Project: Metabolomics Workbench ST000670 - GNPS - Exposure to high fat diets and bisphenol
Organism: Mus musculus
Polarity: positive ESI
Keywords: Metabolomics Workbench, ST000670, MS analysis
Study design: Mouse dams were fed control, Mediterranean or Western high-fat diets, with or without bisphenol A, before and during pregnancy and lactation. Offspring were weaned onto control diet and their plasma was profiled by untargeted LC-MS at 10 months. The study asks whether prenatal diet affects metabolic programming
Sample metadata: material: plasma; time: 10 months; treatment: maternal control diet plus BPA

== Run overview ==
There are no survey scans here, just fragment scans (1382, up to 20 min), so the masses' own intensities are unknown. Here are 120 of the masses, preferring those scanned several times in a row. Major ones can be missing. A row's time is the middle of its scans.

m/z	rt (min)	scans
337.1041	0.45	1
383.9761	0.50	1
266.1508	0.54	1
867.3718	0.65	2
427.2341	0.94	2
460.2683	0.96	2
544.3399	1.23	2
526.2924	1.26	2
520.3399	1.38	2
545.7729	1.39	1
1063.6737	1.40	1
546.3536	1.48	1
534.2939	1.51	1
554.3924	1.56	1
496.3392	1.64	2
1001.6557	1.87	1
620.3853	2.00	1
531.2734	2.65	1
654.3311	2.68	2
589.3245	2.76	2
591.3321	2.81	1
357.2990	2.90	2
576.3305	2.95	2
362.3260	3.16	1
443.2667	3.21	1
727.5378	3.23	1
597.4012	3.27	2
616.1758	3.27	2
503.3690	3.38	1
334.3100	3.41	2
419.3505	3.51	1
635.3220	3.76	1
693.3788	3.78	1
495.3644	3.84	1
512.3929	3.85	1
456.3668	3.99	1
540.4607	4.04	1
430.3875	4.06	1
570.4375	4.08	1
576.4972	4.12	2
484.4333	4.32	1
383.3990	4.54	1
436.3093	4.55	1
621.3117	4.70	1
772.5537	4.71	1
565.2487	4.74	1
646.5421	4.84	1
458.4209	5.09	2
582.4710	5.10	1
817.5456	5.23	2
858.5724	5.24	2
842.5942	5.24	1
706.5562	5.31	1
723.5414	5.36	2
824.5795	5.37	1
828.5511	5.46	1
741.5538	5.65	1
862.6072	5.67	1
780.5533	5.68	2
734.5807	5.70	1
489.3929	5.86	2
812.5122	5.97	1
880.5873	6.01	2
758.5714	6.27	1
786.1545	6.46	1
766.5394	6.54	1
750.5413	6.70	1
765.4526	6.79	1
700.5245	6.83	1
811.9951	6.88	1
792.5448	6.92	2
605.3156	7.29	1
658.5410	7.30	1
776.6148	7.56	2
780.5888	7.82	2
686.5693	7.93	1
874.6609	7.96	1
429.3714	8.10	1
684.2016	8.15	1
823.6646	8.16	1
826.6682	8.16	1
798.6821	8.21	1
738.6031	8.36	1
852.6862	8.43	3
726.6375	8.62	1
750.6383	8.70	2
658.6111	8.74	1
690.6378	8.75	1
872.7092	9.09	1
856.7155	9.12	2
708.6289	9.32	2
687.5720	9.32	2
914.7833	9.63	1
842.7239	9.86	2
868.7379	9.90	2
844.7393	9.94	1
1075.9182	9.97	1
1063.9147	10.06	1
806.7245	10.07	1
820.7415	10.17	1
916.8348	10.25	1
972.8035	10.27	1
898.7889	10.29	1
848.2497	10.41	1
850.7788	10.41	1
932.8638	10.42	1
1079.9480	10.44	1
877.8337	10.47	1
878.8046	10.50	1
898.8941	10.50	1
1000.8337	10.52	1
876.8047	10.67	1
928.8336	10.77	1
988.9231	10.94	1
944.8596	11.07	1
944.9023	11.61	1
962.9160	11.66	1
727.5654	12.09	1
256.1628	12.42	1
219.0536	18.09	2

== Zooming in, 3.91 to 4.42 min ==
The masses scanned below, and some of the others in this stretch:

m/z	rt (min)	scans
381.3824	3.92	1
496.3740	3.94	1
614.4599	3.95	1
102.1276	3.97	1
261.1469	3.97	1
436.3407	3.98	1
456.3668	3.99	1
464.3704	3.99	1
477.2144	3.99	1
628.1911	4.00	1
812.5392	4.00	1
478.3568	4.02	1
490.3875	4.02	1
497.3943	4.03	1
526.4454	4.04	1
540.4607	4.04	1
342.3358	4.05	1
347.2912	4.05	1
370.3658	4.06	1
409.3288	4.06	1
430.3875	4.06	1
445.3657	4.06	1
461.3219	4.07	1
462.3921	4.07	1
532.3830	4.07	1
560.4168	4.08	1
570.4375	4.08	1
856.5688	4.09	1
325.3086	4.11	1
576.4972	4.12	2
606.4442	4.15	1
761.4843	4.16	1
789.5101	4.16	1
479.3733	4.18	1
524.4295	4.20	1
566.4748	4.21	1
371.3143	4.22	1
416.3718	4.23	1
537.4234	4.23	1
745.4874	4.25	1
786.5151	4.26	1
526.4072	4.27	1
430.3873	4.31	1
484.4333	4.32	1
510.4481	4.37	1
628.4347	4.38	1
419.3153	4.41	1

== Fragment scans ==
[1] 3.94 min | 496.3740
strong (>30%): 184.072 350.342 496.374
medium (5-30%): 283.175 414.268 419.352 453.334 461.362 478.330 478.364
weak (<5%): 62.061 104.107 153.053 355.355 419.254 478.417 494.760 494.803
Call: The ion is C25H55NO6P+. Estimated probability 0.92. Class: Glycerophospholipids.
Peaks: 62.061 = C2H8NO+; 104.107 = C5H14NO+; 153.053 = C8H9O3+; 184.072 = C5H15NO4P+; 350.342 = C23H44NO+; 355.355 = C23H47O2+; 453.334 = C23H50O6P+ (loss of C2H5N); 478.364 = C25H53NO5P+ (loss of H2O); 496.374 = precursor

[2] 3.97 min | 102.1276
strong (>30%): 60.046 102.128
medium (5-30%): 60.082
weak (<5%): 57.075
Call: Likely formula C6H15N ([M+H]+, ion C6H16N+).

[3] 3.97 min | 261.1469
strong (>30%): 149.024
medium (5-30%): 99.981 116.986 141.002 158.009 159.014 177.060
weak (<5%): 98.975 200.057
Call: Candidate ion formulas, none certain: C16H21O3+ 0.11. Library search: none.

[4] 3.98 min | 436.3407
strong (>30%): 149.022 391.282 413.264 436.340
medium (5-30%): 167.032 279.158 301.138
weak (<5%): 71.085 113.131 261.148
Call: Likely formula C26H42O4 ([M+NH4]+, ion C26H46NO4+). Estimated probability 0.88. Class: Benzene and substituted derivatives. A better scan would help confirm this.
Peaks: 149.022 = C8H5O3+; 167.032 = C8H7O4+; 279.158 = C16H23O4+; 391.282 = C24H39O4+ (loss of C2H7N); 436.340 = precursor

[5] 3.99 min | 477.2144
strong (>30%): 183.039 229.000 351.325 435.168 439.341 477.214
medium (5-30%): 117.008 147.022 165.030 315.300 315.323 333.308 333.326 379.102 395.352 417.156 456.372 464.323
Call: Ion formula probably C22H39O7P2+.

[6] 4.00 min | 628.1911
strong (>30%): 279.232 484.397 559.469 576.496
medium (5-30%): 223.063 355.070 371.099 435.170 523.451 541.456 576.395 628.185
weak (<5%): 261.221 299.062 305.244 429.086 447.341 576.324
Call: Reads as siloxane background ion. A better scan would help confirm this. Estimated probability 0.93.

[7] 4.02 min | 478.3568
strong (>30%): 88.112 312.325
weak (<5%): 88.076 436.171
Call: Low-mass fragments fit 88.112 C5H14N+. Candidate ion formulas, none certain: C25H52NO5S+ 0.26. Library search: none.

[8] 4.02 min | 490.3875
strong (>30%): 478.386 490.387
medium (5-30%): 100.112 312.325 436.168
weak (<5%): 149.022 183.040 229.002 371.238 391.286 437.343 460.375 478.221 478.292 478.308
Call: Candidate ion formulas, none certain: C30H52NO4+ 0.59. The first would be C30H51NO4 as [M+H]+. If C30H52NO4+: fragment formulas: 312.325 C20H42NO+, 100.112 C6H14N+. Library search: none.

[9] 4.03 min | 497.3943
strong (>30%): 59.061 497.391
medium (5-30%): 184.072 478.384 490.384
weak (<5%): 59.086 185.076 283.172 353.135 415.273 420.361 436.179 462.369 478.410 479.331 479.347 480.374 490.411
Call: The ion is C28H53N2O5+. This ion alone may not settle the call. Estimated probability 0.95.
Peaks: 59.061 = C2H7N2+; 59.086 = C4H11+; 497.391 = precursor

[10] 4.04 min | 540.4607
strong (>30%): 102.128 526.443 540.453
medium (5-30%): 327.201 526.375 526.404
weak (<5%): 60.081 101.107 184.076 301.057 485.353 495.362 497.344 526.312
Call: Low-mass fragments fit 102.128 C6H16N+. Candidate ion formulas, none certain: C32H62NO5+ 0.39. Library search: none.

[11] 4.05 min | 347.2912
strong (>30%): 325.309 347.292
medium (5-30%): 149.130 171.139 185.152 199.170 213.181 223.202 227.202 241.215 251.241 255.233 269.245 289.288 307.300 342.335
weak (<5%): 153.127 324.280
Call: The ion is C21H40NaO2+. This ion alone may not settle the call.

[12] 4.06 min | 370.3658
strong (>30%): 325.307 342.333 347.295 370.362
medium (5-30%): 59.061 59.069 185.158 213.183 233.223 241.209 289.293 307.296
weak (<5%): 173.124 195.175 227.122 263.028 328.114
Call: Ion formula probably C23H48NO2+. A better scan would help confirm this.

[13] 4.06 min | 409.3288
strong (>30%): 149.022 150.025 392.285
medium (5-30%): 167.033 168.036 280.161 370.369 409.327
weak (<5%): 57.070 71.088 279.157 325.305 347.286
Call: The ion is C23H46NaO4+. This ion alone may not settle the call.

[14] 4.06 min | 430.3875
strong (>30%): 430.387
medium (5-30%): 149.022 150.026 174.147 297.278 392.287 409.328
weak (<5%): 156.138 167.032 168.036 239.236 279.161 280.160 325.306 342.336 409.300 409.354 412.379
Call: Likely formula C25H51NO4 ([M+H]+, ion C25H52NO4+).

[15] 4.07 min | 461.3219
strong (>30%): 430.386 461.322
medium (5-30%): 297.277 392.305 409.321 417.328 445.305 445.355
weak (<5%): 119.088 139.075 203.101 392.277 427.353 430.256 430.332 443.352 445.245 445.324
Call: The ion is C26H46NaO5+. This ion alone may not settle the call. Some main peaks are unassigned, so the spectrum may be mixed.

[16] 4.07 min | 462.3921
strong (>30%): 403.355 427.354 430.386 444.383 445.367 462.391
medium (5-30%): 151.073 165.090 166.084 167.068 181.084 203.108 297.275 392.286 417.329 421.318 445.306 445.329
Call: Precursor loses NH3 to 445.367, H2O to 444.383, H2O + NH3 to 427.354. Formula: undetermined. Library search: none.

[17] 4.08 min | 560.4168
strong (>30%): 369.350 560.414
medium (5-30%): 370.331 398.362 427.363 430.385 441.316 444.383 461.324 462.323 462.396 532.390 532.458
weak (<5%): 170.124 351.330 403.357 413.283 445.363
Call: Precursor loses C6H10O5 to 398.362. Formula: undetermined. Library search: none.

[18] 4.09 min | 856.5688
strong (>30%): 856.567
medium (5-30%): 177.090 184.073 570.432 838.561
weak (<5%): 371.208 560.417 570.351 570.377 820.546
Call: Ion formula probably C46H83NO11P+. Estimated probability 0.68.
Peaks: 177.090 = C11H13O2+; 184.073 = C5H15NO4P+; 570.351 = C30H53NO7P+; 570.377 = C27H57NO9P+; 820.546 = C46H79NO9P+ (loss of 2 H2O); 838.561 = C46H81NO10P+ (loss of H2O); 856.567 = precursor

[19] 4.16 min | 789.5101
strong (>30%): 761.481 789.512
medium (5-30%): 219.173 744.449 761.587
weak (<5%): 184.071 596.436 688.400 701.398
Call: Precursor loses C2H4 to 761.481, C2H7N to 744.449. Formula: undetermined. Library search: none.

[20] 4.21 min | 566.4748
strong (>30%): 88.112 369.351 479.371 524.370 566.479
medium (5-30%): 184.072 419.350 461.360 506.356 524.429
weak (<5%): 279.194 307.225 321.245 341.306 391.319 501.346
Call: Precursor loses C3H6 to 524.429. Low-mass fragments fit 88.112 C5H14N+. Formula: undetermined. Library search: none.

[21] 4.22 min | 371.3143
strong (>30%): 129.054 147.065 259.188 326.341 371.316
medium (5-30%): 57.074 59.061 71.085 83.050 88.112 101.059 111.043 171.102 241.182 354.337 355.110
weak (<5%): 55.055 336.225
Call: Likely formula C22H42O4 ([M+H]+, ion C22H43O4+). Estimated probability 0.99. Class: Fatty Acyls.
Peaks: 55.055 = C4H7+; 71.085 = C5H11+; 83.050 = C5H7O+; 101.059 = C5H9O2+; 111.043 = C6H7O2+; 129.054 = C6H9O3+; 147.065 = C6H11O4+; 171.102 = C9H15O3+; 259.188 = C14H27O4+; 371.316 = precursor

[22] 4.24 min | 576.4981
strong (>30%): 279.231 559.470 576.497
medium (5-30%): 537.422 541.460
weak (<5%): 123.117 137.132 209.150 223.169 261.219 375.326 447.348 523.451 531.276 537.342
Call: Likely formula C36H62O4 ([M+NH4]+, ion C36H66NO4+). Estimated probability 0.97. Class: Fatty Acyls.
Peaks: 279.231 = C18H31O2+; 523.451 = C36H59O2+ (loss of 2 H2O + NH3); 541.460 = C36H61O3+ (loss of H2O + NH3); 559.470 = C36H63O4+ (loss of NH3); 576.497 = precursor

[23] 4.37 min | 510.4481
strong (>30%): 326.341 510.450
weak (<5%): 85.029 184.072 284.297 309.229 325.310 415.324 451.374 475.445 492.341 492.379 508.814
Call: Low-mass fragments fit 85.029 C4H5O2+. Candidate ion formulas, none certain: C31H60NO4+ 0.23. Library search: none.

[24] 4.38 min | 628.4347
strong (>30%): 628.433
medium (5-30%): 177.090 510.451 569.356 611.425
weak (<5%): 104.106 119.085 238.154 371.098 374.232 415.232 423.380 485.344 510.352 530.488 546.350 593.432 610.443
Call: Likely the lipid LPC 24:1 (C32H64NO7P, [M+Na]+). Estimated probability 0.74.
Peaks: 104.106 = C5H14NO+; 374.232 = C15H37NO7P+; 569.356 = C29H55NaO7P+ (loss of C3H9N); 628.433 = precursor

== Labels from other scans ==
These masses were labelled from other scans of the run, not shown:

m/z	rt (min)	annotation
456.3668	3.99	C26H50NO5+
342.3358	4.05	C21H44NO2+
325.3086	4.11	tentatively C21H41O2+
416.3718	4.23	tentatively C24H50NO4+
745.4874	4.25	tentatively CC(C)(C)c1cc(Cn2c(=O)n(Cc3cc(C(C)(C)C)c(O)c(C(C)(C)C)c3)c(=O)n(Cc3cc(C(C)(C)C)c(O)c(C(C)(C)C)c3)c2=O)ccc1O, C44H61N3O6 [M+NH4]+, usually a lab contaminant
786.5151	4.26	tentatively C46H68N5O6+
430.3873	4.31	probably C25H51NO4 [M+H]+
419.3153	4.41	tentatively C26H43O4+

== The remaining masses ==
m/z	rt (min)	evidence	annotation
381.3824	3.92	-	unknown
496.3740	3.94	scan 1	C25H55NO6P+
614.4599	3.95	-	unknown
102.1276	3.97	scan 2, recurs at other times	probably C6H15N [M+H]+ (perhaps background, or a peak's tail)
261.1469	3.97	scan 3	unknown
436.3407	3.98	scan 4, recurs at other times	probably C26H42O4 [M+NH4]+ (perhaps background, or a peak's tail)
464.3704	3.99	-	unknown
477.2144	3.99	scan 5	tentatively C22H39O7P2+
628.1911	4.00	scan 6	probably a siloxane background ion
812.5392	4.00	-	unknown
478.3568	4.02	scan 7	unknown
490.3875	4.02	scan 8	unknown
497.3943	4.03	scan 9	probably C28H53N2O5+
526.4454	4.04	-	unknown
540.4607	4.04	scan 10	unknown
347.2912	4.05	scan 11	probably C21H40NaO2+
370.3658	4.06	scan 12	tentatively C23H48NO2+
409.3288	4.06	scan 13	probably C23H46NaO4+
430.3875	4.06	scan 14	probably C25H51NO4 [M+H]+
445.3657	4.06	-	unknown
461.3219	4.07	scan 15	probably C26H46NaO5+ (the spectrum may be mixed)
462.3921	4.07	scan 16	unknown
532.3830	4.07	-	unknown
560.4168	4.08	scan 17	unknown
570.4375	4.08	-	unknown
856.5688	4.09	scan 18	tentatively C46H83NO11P+
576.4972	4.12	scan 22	probably C36H62O4 [M+NH4]+
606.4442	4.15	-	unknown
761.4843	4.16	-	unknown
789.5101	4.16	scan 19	unknown
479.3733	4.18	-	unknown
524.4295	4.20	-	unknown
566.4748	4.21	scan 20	unknown
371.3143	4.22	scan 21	probably C22H42O4 [M+H]+
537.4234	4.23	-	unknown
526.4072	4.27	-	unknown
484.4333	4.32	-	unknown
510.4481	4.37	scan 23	unknown
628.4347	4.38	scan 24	likely LPC 24:1, C32H64NO7P [M+Na]+